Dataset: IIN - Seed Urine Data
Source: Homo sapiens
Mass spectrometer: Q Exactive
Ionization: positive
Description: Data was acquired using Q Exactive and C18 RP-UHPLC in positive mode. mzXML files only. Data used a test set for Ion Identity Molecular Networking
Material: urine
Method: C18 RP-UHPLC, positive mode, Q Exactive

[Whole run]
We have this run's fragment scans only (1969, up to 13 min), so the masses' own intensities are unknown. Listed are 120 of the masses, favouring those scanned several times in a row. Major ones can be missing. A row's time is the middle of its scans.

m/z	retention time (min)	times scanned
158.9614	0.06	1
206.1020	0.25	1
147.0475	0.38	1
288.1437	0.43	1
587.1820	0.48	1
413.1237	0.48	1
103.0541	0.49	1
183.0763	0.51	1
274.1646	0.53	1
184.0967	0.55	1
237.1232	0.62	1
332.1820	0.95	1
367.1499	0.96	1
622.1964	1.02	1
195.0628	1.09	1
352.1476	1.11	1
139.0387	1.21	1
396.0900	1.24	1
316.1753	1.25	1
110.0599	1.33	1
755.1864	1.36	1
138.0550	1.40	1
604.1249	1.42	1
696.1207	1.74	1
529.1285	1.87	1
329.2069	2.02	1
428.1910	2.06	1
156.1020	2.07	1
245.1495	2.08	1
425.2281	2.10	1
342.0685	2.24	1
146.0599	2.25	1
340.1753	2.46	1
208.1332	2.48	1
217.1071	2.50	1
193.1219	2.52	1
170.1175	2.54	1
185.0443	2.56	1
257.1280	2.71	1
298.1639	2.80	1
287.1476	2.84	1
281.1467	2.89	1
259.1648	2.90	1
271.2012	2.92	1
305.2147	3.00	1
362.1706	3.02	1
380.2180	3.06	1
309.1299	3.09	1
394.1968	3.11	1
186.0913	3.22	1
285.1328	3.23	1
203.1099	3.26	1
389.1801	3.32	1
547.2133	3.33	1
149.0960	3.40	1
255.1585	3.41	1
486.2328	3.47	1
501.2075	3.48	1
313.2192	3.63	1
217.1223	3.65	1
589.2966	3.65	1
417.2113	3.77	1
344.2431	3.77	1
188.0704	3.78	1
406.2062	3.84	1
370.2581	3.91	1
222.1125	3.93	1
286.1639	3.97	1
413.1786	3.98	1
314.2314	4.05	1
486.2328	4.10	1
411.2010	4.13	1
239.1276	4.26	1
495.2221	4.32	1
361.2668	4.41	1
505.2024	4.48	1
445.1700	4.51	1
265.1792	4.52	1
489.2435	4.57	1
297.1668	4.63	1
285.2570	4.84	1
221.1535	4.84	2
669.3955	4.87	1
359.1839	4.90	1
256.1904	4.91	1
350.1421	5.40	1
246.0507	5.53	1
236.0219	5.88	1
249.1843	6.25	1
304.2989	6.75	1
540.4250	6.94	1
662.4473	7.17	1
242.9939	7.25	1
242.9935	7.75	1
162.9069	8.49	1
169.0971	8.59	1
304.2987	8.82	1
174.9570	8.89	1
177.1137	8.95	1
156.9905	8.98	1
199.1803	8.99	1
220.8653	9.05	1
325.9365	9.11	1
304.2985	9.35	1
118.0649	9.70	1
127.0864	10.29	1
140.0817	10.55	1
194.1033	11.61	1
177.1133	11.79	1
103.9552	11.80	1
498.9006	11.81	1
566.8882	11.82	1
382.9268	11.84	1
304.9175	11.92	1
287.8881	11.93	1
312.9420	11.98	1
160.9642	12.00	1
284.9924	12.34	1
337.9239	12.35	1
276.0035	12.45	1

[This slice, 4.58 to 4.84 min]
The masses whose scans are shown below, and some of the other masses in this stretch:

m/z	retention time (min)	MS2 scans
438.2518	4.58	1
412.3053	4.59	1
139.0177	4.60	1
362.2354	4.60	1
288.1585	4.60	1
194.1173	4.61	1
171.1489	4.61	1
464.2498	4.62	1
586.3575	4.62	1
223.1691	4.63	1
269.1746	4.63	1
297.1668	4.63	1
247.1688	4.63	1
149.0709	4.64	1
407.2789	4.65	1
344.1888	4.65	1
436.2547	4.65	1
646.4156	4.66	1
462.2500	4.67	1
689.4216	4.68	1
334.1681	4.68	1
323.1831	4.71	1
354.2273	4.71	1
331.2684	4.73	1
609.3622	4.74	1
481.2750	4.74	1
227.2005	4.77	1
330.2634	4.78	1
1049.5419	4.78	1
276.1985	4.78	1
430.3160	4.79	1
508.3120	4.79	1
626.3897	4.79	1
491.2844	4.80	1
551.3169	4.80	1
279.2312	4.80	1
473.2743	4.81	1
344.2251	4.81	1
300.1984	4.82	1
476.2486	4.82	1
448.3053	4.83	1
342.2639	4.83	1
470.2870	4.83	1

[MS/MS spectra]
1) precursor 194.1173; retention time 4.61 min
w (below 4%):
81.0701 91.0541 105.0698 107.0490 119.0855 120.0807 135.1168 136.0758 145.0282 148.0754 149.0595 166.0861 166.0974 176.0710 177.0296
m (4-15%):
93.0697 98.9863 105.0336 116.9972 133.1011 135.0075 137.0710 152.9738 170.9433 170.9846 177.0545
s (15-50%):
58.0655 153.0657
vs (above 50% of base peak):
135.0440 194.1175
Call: Composition C11H16NO2+; not identified further. (p = 0.96).
Peak assignments:
- 58.0655 C3H8N+
- 91.0541 C7H7+
- 93.0697 C7H9+
- 105.0336 C7H5O+ (loss of C4H11NO)
- 105.0698 C8H9+ (loss of C3H7NO2)
- 107.0490 C7H7O+ (loss of C4H9NO)
- 119.0855 C9H11+ (loss of C2H5NO2)
- 120.0807 C8H10N+ (loss of C3H6O2)
- 133.1011 C10H13+ (loss of CH3NO2)
- 135.0440 C8H7O2+ (loss of C3H9N)
- 135.1168 C10H15+ (loss of CHNO2)
- 136.0758 C8H10NO+ (loss of C3H6O)
- 148.0754 C9H10NO+ (loss of C2H6O)
- 149.0595 C9H9O2+ (loss of C2H7N)
- 166.0861 C9H12NO2+ (loss of C2H4)
- 194.1175 C11H16NO2+ precursor

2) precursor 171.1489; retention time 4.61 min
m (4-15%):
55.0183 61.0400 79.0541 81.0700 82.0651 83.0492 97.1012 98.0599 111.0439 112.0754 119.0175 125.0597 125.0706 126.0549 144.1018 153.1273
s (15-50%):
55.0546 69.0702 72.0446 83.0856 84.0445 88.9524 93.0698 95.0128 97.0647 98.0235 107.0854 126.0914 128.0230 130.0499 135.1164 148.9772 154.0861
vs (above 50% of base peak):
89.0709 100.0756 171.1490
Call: Ion C9H19N2O+, likely [M+H]+ of C9H18N2O; structure open. (p = 0.84).
Peak assignments:
- 55.0183 C3H3O+
- 55.0546 C4H7+
- 69.0702 C5H9+
- 72.0446 C3H6NO+ (loss of C6H13N)
- 79.0541 C6H7+
- 81.0700 C6H9+ (loss of C3H10N2O)
- 82.0651 C5H8N+ (loss of C4H11NO)
- 83.0492 C5H7O+ (loss of C4H12N2)
- 83.0856 C6H11+ (loss of C3H8N2O)
- 84.0445 C4H6NO+ (loss of C5H13N)
- 89.0709 C3H9N2O+ (loss of C6H10)
- 93.0698 C7H9+
- 97.0647 C6H9O+ (loss of C3H10N2)
- 97.1012 C7H13+ (loss of C2H6N2O)
- 98.0599 C5H8NO+ (loss of C4H11N)
- 100.0756 C5H10NO+ (loss of C4H9N)
- 107.0854 C8H11+
- 112.0754 C6H10NO+ (loss of C3H9N)
- 126.0914 C7H12NO+ (loss of C2H7N)
- 171.1490 C9H19N2O+ precursor

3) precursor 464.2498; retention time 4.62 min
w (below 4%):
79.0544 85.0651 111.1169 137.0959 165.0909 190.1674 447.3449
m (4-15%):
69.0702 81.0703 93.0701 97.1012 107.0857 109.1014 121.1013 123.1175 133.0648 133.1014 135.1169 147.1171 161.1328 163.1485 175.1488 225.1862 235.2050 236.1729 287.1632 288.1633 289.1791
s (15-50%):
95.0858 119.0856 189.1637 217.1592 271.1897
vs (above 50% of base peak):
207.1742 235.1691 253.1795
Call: Ion C21H38NO10+, likely [M+NH4]+ of C21H34O10; structure open. (p = 0.94).
Peak assignments:
- 69.0702 C5H9+
- 81.0703 C6H9+
- 93.0701 C7H9+
- 95.0858 C7H11+
- 97.1012 C7H13+
- 107.0857 C8H11+
- 109.1014 C8H13+
- 119.0856 C9H11+
- 121.1013 C9H13+
- 123.1175 C9H15+
- 133.0648 C9H9O+
- 133.1014 C10H13+
- 135.1169 C10H15+
- 147.1171 C11H15+
- 161.1328 C12H17+
- 163.1485 C12H19+
- 175.1488 C13H19+
- 189.1637 C14H21+
- 207.1742 C14H23O+
- 217.1592 C15H21O+
- 235.1691 C15H23O2+
- 235.2050 C16H27O+
- 253.1795 C15H25O3+
- 271.1897 C15H27O4+
- 287.1632 C18H23O3+
- 289.1791 C18H25O3+

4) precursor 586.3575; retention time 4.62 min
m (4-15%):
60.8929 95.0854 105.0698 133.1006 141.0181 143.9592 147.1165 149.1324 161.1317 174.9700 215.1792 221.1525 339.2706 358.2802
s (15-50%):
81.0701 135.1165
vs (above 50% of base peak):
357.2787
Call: Tentatively hyodeoxycholate 6-O-(beta-glucuronate), CC(CCC(=O)O)C1CCC2C3CC(OC4OC(C(=O)O)C(O)C(O)C4O)C4CC(O)CCC4(C)C3CCC12C or a related isomer (C30H48O10, [M+NH4]+). (p = 0.52). Likely class: Steroids and steroid derivatives.
Peak assignments:
- 81.0701 C6H9+
- 95.0854 C7H11+
- 105.0698 C8H9+
- 133.1006 C10H13+
- 135.1165 C10H15+
- 141.0181 C6H5O4+
- 147.1165 C11H15+
- 149.1324 C11H17+
- 161.1317 C12H17+
- 215.1792 C16H23+
- 221.1525 C14H21O2+
- 357.2787 C24H37O2+
Chance of each structure for C30H48O10 [M+NH4]+:
- hyodeoxycholate 6-O-(beta-glucuronate), CC(CCC(=O)O)C1CCC2C3CC(OC4OC(C(=O)O)C(O)C(O)C4O)C4CC(O)CCC4(C)C3CCC12C (24%)
- chenodeoxycholoyl-24-O-(beta-glucuronate), CC(CCC(=O)OC1OC(C(=O)O)C(O)C(O)C1O)C1CCC2C3C(O)CC4CC(O)CCC4(C)C3CCC12C (10%)
- hyodeoxycholoyl-24-O-(beta-glucuronate), CC(CCC(=O)OC1OC(C(=O)O)C(O)C(O)C1O)C1CCC2C3CC(O)C4CC(O)CCC4(C)C3CCC12C (6%)
- deoxycholic acid 3-glucuronide, CC(CCC(=O)O)C1CCC2C3CCC4CC(OC5OC(C(=O)O)C(O)C(O)C5O)CCC4(C)C3CC(O)C12C (6%)
- none of these (54%)

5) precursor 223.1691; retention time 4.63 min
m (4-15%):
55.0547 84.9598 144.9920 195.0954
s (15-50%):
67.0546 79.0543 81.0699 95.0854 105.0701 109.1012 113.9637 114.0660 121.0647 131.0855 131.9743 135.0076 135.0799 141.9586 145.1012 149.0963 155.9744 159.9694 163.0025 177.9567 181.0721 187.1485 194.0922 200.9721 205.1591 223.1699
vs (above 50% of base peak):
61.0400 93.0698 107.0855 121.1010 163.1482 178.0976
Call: Composition C14H23O2+; not identified further. (p = 1.00).
Peak assignments:
- 55.0547 C4H7+
- 67.0546 C5H7+
- 79.0543 C6H7+
- 81.0699 C6H9+
- 93.0698 C7H9+
- 95.0854 C7H11+
- 105.0701 C8H9+
- 107.0855 C8H11+
- 109.1012 C8H13+
- 121.0647 C8H9O+
- 121.1010 C9H13+
- 135.0799 C9H11O+ (loss of C5H12O)
- 145.1012 C11H13+
- 149.0963 C10H13O+ (loss of C4H10O)
- 163.1482 C12H19+ (loss of C2H4O2)
- 187.1485 C14H19+ (loss of 2 H2O)
- 205.1591 C14H21O+ (loss of H2O)
- 223.1699 C14H23O2+ precursor

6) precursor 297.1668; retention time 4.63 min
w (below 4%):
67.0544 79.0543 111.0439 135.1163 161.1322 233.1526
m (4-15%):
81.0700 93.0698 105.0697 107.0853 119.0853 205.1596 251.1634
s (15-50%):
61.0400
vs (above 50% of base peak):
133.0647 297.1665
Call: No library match. Formula: undetermined. Fragments with one fitting formula: 119.0853 C9H11+, 107.0853 C8H11+, 105.0697 C8H9+, 93.0698 C7H9+, 81.0700 C6H9+.

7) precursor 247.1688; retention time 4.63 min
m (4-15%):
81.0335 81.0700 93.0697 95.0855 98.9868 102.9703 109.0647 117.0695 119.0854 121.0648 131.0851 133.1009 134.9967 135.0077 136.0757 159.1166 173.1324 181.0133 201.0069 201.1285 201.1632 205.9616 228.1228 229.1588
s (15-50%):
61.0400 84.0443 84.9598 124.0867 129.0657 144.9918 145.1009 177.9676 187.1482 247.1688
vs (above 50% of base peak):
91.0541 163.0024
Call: Composition C16H23O2+; not identified further. Some main peaks are unassigned, so the spectrum may be mixed.

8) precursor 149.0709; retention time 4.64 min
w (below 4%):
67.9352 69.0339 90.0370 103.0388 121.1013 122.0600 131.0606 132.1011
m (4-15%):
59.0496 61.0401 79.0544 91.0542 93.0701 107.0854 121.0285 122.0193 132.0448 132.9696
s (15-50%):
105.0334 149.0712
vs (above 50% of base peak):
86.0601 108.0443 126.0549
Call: Ion formula probably C8H9N2O+.

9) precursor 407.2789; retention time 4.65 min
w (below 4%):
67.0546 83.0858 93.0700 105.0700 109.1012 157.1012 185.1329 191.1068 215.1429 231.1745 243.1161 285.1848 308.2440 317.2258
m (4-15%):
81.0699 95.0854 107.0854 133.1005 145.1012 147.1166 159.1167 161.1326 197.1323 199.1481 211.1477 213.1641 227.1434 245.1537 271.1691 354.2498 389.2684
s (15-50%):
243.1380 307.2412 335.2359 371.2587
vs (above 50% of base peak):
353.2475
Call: C24H38O5, seen as [M+H]+. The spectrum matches 3-alpha-7-beta-12-keto, CC(CCC(=O)O)C1CCC2C3C(O)CC4CC(O)CCC4(C)C3CC(=O)C12C (MSI level 2). Belongs to Lipids and lipid-like molecules > Steroids and steroid derivatives.
Peak assignments:
- 81.0699 C6H9+
- 93.0700 C7H9+
- 95.0854 C7H11+
- 105.0700 C8H9+
- 107.0854 C8H11+
- 109.1012 C8H13+
- 133.1005 C10H13+
- 145.1012 C11H13+
- 147.1166 C11H15+
- 157.1012 C12H13+
- 159.1167 C12H15+
- 161.1326 C12H17+
- 185.1329 C14H17+
- 191.1068 C12H15O2+
- 197.1323 C15H17+
- 199.1481 C15H19+
- 211.1477 C16H19+
- 213.1641 C16H21+
- 215.1429 C15H19O+
- 231.1745 C16H23O+
- 245.1537 C16H21O2+
- 307.2412 C23H31+
- 317.2258 C24H29+
- 335.2359 C24H31O+
- 353.2475 C24H33O2+ (loss of 3 H2O)
- 371.2587 C24H35O3+ (loss of 2 H2O)
- 389.2684 C24H37O4+ (loss of H2O)

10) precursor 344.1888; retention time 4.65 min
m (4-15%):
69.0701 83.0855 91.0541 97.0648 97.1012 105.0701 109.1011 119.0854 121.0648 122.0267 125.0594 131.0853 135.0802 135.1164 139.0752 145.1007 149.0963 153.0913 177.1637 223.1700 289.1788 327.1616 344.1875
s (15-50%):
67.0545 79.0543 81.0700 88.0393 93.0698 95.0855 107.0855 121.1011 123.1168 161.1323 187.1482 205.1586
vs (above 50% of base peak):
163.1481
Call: Ion formula probably C17H30NO4S+. (p = 0.88).
Peak assignments:
- 67.0545 C5H7+
- 69.0701 C5H9+
- 79.0543 C6H7+
- 81.0700 C6H9+
- 83.0855 C6H11+
- 88.0393 C3H6NO2+
- 91.0541 C7H7+
- 93.0698 C7H9+
- 95.0855 C7H11+
- 97.0648 C6H9O+
- 97.1012 C7H13+
- 105.0701 C8H9+
- 107.0855 C8H11+
- 109.1011 C8H13+
- 119.0854 C9H11+
- 121.0648 C8H9O+
- 121.1011 C9H13+
- 122.0267 C3H8NO2S+
- 123.1168 C9H15+
- 125.0594 C7H9O2+
- 131.0853 C10H11+
- 135.0802 C9H11O+
- 135.1164 C10H15+
- 139.0752 C8H11O2+
- 145.1007 C11H13+
- 149.0963 C10H13O+
- 153.0913 C9H13O2+
- 161.1323 C12H17+
- 163.1481 C12H19+
- 177.1637 C13H21+
- 187.1482 C14H19+
- 205.1586 C14H21O+
- 223.1700 C14H23O2+
- 327.1616 C17H27O4S+ (loss of NH3)
- 344.1875 C17H30NO4S+ precursor

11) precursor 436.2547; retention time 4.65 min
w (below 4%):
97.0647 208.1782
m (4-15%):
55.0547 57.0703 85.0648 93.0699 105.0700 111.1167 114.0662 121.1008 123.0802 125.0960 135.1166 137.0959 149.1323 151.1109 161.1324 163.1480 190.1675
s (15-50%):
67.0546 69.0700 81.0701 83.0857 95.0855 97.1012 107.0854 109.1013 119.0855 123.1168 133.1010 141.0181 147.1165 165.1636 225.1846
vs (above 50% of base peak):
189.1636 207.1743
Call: Ion C20H38NO9+, likely [M+NH4]+ of C20H34O9; structure open. (p = 0.95).
Peak assignments:
- 55.0547 C4H7+
- 57.0703 C4H9+
- 67.0546 C5H7+
- 69.0700 C5H9+
- 81.0701 C6H9+
- 83.0857 C6H11+
- 85.0648 C5H9O+
- 93.0699 C7H9+
- 95.0855 C7H11+
- 97.1012 C7H13+
- 105.0700 C8H9+
- 107.0854 C8H11+
- 109.1013 C8H13+
- 111.1167 C8H15+
- 119.0855 C9H11+
- 121.1008 C9H13+
- 123.0802 C8H11O+
- 123.1168 C9H15+
- 125.0960 C8H13O+
- 133.1010 C10H13+
- 135.1166 C10H15+
- 137.0959 C9H13O+
- 141.0181 C6H5O4+
- 147.1165 C11H15+
- 149.1323 C11H17+
- 151.1109 C10H15O+
- 161.1324 C12H17+
- 163.1480 C12H19+
- 165.1636 C12H21+
- 189.1636 C14H21+
- 207.1743 C14H23O+
- 225.1846 C14H25O2+

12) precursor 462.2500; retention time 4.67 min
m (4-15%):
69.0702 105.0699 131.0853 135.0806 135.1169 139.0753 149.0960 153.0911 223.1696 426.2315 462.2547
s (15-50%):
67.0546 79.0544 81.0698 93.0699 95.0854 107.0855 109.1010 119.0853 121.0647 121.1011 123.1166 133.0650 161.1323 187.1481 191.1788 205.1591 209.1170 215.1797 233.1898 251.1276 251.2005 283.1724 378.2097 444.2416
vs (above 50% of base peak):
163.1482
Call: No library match. Formula candidates: C22H40NO7S+, score 0.12. Fragments with one fitting formula: 163.1482 C12H19+, 161.1323 C12H17+, 149.0960 C10H13O+, 135.1169 C10H15+, 135.0806 C9H11O+, 131.0853 C10H11+, 123.1166 C9H15+, 121.1011 C9H13+, 121.0647 C8H9O+, 119.0853 C9H11+, 109.1010 C8H13+, 107.0855 C8H11+, 105.0699 C8H9+, 95.0854 C7H11+, 93.0699 C7H9+, 81.0698 C6H9+, 79.0544 C6H7+, 69.0702 C5H9+, 67.0546 C5H7+.

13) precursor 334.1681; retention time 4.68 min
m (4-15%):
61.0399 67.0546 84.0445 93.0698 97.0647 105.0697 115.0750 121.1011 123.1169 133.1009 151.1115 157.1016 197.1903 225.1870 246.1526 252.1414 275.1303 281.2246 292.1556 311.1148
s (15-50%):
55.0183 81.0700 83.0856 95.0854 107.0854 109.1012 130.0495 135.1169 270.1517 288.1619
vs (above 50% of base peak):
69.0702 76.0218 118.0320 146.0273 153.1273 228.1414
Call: Ion C15H28NO5S+, likely [M+H]+ of C15H27NO5S; structure open. (p = 0.98).
Peak assignments:
- 55.0183 C3H3O+
- 67.0546 C5H7+
- 69.0702 C5H9+
- 76.0218 C2H6NS+
- 81.0700 C6H9+
- 83.0856 C6H11+
- 84.0445 C4H6NO+
- 93.0698 C7H9+
- 95.0854 C7H11+
- 97.0647 C6H9O+
- 105.0697 C8H9+
- 107.0854 C8H11+
- 109.1012 C8H13+
- 115.0750 C6H11O2+
- 118.0320 C4H8NOS+
- 121.1011 C9H13+
- 123.1169 C9H15+
- 130.0495 C5H8NO3+
- 133.1009 C10H13+
- 135.1169 C10H15+
- 146.0273 C5H8NO2S+
- 151.1115 C10H15O+
- 153.1273 C10H17O+
- 157.1016 C12H13+
- 197.1903 C13H25O+
- 228.1414 C12H22NOS+
- 246.1526 C12H24NO2S+ (loss of C3H4O3)
- 252.1414 C14H22NOS+
- 270.1517 C14H24NO2S+ (loss of CH2O2 + H2O)
- 275.1303 C13H23O4S+ (loss of C2H5NO)
- 288.1619 C14H26NO3S+ (loss of CH2O2)
Chance of each structure for C15H27NO5S [M+H]+:
- CCCCCCCC(CC(=O)O)SCC(NC(C)=O)C(=O)O (in silico) (11%)
- CCCCCCCC(O)CC(=O)SCC(NC(C)=O)C(=O)O (in silico) (4%)
- none of these (85%)

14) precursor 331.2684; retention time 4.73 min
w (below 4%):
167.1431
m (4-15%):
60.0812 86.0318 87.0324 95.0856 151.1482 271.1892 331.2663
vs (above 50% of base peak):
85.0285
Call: Ion formula probably C18H36NO4+. The selected precursor is its M+1 isotope peak. (p = 0.84)

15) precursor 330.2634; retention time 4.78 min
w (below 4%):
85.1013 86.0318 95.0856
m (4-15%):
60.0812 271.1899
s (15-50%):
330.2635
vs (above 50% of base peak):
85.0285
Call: Level 3: CAR 11:0 | C18H35NO4 | [M+H]+. The spectrum gives chain length, not branching or attachment site.
Peak assignments:
- 60.0812 C3H10N+
- 85.0285 C4H5O2+
- 271.1899 C15H27O4+ (loss of C3H9N)
- 330.2635 C18H36NO4+ precursor

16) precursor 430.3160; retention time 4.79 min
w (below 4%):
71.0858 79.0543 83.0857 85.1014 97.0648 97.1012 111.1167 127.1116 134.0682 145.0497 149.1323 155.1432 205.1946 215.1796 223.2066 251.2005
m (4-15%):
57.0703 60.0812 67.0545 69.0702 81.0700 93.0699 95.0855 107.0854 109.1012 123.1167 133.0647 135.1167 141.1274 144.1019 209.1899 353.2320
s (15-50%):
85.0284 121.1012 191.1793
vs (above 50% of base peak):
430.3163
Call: CAR 16:1;O2, C23H43NO6, [M+H]+; acylcarnitine by its class-specific fragments. The places of the oxygens and of any double bond are not determined.
Peak assignments:
- 57.0703 C4H9+
- 60.0812 C3H10N+
- 67.0545 C5H7+
- 69.0702 C5H9+
- 71.0858 C5H11+
- 79.0543 C6H7+
- 81.0700 C6H9+
- 83.0857 C6H11+
- 85.0284 C4H5O2+
- 85.1014 C6H13+
- 93.0699 C7H9+
- 95.0855 C7H11+
- 97.0648 C6H9O+
- 97.1012 C7H13+
- 107.0854 C8H11+
- 109.1012 C8H13+
- 111.1167 C8H15+
- 121.1012 C9H13+
- 123.1167 C9H15+
- 127.1116 C8H15O+
- 133.0647 C9H9O+
- 135.1167 C10H15+
- 141.1274 C9H17O+
- 144.1019 C7H14NO2+
- 145.0497 C6H9O4+
- 149.1323 C11H17+
- 155.1432 C10H19O+
- 191.1793 C14H23+
- 205.1946 C15H25+
- 209.1899 C14H25O+
- 215.1796 C16H23+
- 223.2066 C15H27O+
- 251.2005 C16H27O2+
- 353.2320 C20H33O5+
- 430.3163 C23H44NO6+ precursor

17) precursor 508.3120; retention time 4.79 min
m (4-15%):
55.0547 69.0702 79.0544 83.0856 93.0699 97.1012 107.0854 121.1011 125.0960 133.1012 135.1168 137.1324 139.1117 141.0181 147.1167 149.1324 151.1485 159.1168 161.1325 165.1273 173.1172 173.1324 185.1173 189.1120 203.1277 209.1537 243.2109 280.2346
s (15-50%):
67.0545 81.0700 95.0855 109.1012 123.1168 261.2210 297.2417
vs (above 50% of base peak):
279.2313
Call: Ion C24H46NO10+, likely [M+NH4]+ of C24H42O10; structure open. (p = 0.97).
Peak assignments:
- 55.0547 C4H7+
- 67.0545 C5H7+
- 69.0702 C5H9+
- 79.0544 C6H7+
- 81.0700 C6H9+
- 83.0856 C6H11+
- 93.0699 C7H9+
- 95.0855 C7H11+
- 97.1012 C7H13+
- 107.0854 C8H11+
- 109.1012 C8H13+
- 121.1011 C9H13+
- 123.1168 C9H15+
- 125.0960 C8H13O+
- 133.1012 C10H13+
- 135.1168 C10H15+
- 137.1324 C10H17+
- 139.1117 C9H15O+
- 141.0181 C6H5O4+
- 147.1167 C11H15+
- 149.1324 C11H17+
- 151.1485 C11H19+
- 159.1168 C12H15+
- 161.1325 C12H17+
- 165.1273 C11H17O+
- 173.1172 C9H17O3+
- 173.1324 C13H17+
- 185.1173 C10H17O3+
- 189.1120 C9H17O4+
- 203.1277 C10H19O4+
- 209.1537 C13H21O2+
- 243.2109 C18H27+
- 261.2210 C18H29O+
- 279.2313 C18H31O2+
- 297.2417 C18H33O3+
Chance of each structure for C24H42O10 [M+NH4]+:
- 12-Hydroxy-13-O-glucuronoside-octadec-9Z-enoate, CCCCCC(O)C(CC=CCCCCCCCC(=O)O)OC1OC(C(=O)O)C(O)C(O)C1O (11%)
- 12-O-Glucuronoside-13-hydroxyoctadec-9Z-enoate, CCCCCC(OC1OC(C(=O)O)C(O)C(O)C1O)C(O)CC=CCCCCCCCC(=O)O (11%)
- 9-Hydroxy-10-O-glucuronoside-12Z-octadecenoate, CCCCCC=CCC(OC1OC(C(=O)O)C(O)C(O)C1O)C(O)CCCCCCCC(=O)O (6%)
- 10-Hydroxy-octadec-12Z-enoate-9-glucuronide, CCCCCC=CCC(O)C(CCCCCCCC(=O)O)OC1OC(C(=O)O)C(O)C(O)C1O (4%)
- none of these (68%)

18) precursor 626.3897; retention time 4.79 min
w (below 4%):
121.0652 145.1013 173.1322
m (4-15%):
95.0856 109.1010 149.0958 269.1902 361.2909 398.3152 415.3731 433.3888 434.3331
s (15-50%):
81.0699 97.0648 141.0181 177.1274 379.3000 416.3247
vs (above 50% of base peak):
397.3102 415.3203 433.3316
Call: Ion C33H56NO10+, likely [M+NH4]+ of C33H52O10; structure open. (p = 0.92). Likely class: Steroids and steroid derivatives.
Peak assignments:
- 81.0699 C6H9+
- 95.0856 C7H11+
- 97.0648 C6H9O+
- 109.1010 C8H13+
- 141.0181 C6H5O4+
- 149.0958 C10H13O+
- 177.1274 C12H17O+
- 269.1902 C19H25O+
- 397.3102 C27H41O2+
- 415.3203 C27H43O3+
- 433.3316 C27H45O4+

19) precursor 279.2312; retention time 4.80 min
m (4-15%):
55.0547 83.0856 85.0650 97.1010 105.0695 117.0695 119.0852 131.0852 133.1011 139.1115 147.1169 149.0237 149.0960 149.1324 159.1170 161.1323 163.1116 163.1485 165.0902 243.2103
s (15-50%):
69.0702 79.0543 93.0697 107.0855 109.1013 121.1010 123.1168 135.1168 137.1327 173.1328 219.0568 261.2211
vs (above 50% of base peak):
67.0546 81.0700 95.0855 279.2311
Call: Composition C18H31O2+; not identified further. (p = 1.00). Likely class: Fatty Acyls.
Peak assignments:
- 55.0547 C4H7+
- 67.0546 C5H7+
- 69.0702 C5H9+
- 79.0543 C6H7+
- 81.0700 C6H9+
- 83.0856 C6H11+
- 85.0650 C5H9O+
- 93.0697 C7H9+
- 95.0855 C7H11+
- 97.1010 C7H13+
- 105.0695 C8H9+
- 107.0855 C8H11+
- 109.1013 C8H13+
- 117.0695 C9H9+
- 119.0852 C9H11+
- 121.1010 C9H13+
- 123.1168 C9H15+
- 131.0852 C10H11+
- 133.1011 C10H13+
- 135.1168 C10H15+
- 137.1327 C10H17+
- 139.1115 C9H15O+
- 147.1169 C11H15+
- 149.0960 C10H13O+
- 149.1324 C11H17+
- 161.1323 C12H17+
- 163.1116 C11H15O+
- 163.1485 C12H19+
- 165.0902 C10H13O2+
- 243.2103 C18H27+ (loss of 2 H2O)
- 261.2211 C18H29O+ (loss of H2O)
- 279.2311 C18H31O2+ precursor

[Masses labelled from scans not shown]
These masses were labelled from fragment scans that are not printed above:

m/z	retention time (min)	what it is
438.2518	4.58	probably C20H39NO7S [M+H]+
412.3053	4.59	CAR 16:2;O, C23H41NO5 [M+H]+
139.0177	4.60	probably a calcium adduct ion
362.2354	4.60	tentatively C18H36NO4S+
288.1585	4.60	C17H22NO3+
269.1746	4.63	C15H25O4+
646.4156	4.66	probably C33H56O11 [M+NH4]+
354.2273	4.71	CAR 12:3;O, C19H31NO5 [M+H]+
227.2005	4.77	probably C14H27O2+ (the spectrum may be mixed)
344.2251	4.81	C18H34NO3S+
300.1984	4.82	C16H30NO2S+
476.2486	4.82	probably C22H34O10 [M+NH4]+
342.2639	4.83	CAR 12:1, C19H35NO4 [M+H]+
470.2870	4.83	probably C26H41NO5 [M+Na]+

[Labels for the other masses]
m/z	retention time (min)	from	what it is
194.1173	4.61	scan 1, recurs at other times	C11H16NO2+ (perhaps background, or a peak's tail)
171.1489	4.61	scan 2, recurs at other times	probably C9H18N2O [M+H]+ (perhaps background, or a peak's tail)
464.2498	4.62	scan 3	probably C21H34O10 [M+NH4]+
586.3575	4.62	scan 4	tentatively hyodeoxycholate 6-O-(beta-glucuronate) or an isomer, C30H48O10 [M+NH4]+
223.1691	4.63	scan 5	C14H23O2+
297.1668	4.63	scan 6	unknown
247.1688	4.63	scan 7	probably C16H23O2+ (the spectrum may be mixed)
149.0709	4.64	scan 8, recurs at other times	tentatively C8H9N2O+ (perhaps background, or a peak's tail)
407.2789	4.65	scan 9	putatively 3-alpha-7-beta-12-keto, C24H38O5 [M+H]+
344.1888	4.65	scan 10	tentatively C17H30NO4S+
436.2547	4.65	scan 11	probably C20H34O9 [M+NH4]+
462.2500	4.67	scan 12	unknown
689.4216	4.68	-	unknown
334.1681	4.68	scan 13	probably C15H27NO5S [M+H]+
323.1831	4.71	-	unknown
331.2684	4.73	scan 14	perhaps an isotope peak of C18H36NO4+
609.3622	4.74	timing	probably [M+H]+ of the molecule that gives 626.3897 (C33H52O10)
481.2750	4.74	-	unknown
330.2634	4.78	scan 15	CAR 11:0, C18H35NO4 [M+H]+
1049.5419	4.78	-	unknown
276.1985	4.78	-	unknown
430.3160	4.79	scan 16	CAR 16:1;O2, C23H43NO6 [M+H]+
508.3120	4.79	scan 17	probably C24H42O10 [M+NH4]+
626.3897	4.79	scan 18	probably C33H52O10 [M+NH4]+
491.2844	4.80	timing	probably [M+H]+ of the molecule that gives 508.3120 (C24H42O10)
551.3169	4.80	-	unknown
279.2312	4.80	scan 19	C18H31O2+
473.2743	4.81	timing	probably [M+H-H2O]+ of the molecule that gives 508.3120 (C24H42O10)
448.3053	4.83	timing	probably [M+H]+ of the molecule that gives 470.2870 (C26H41NO5)

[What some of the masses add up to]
- At 4.79 min, 3 masses probably come from one molecule, C24H42O10: 508.3120 [M+NH4]+, 491.2844 [M+H]+ and 473.2743 [M+H-H2O]+.
- At 4.79 min, 2 masses probably come from one molecule, C33H52O10: 626.3897 [M+NH4]+ and 609.3622 [M+H]+.
- At 4.83 min, 2 masses probably come from one molecule, C26H41NO5: 470.2870 [M+Na]+ and 448.3053 [M+H]+.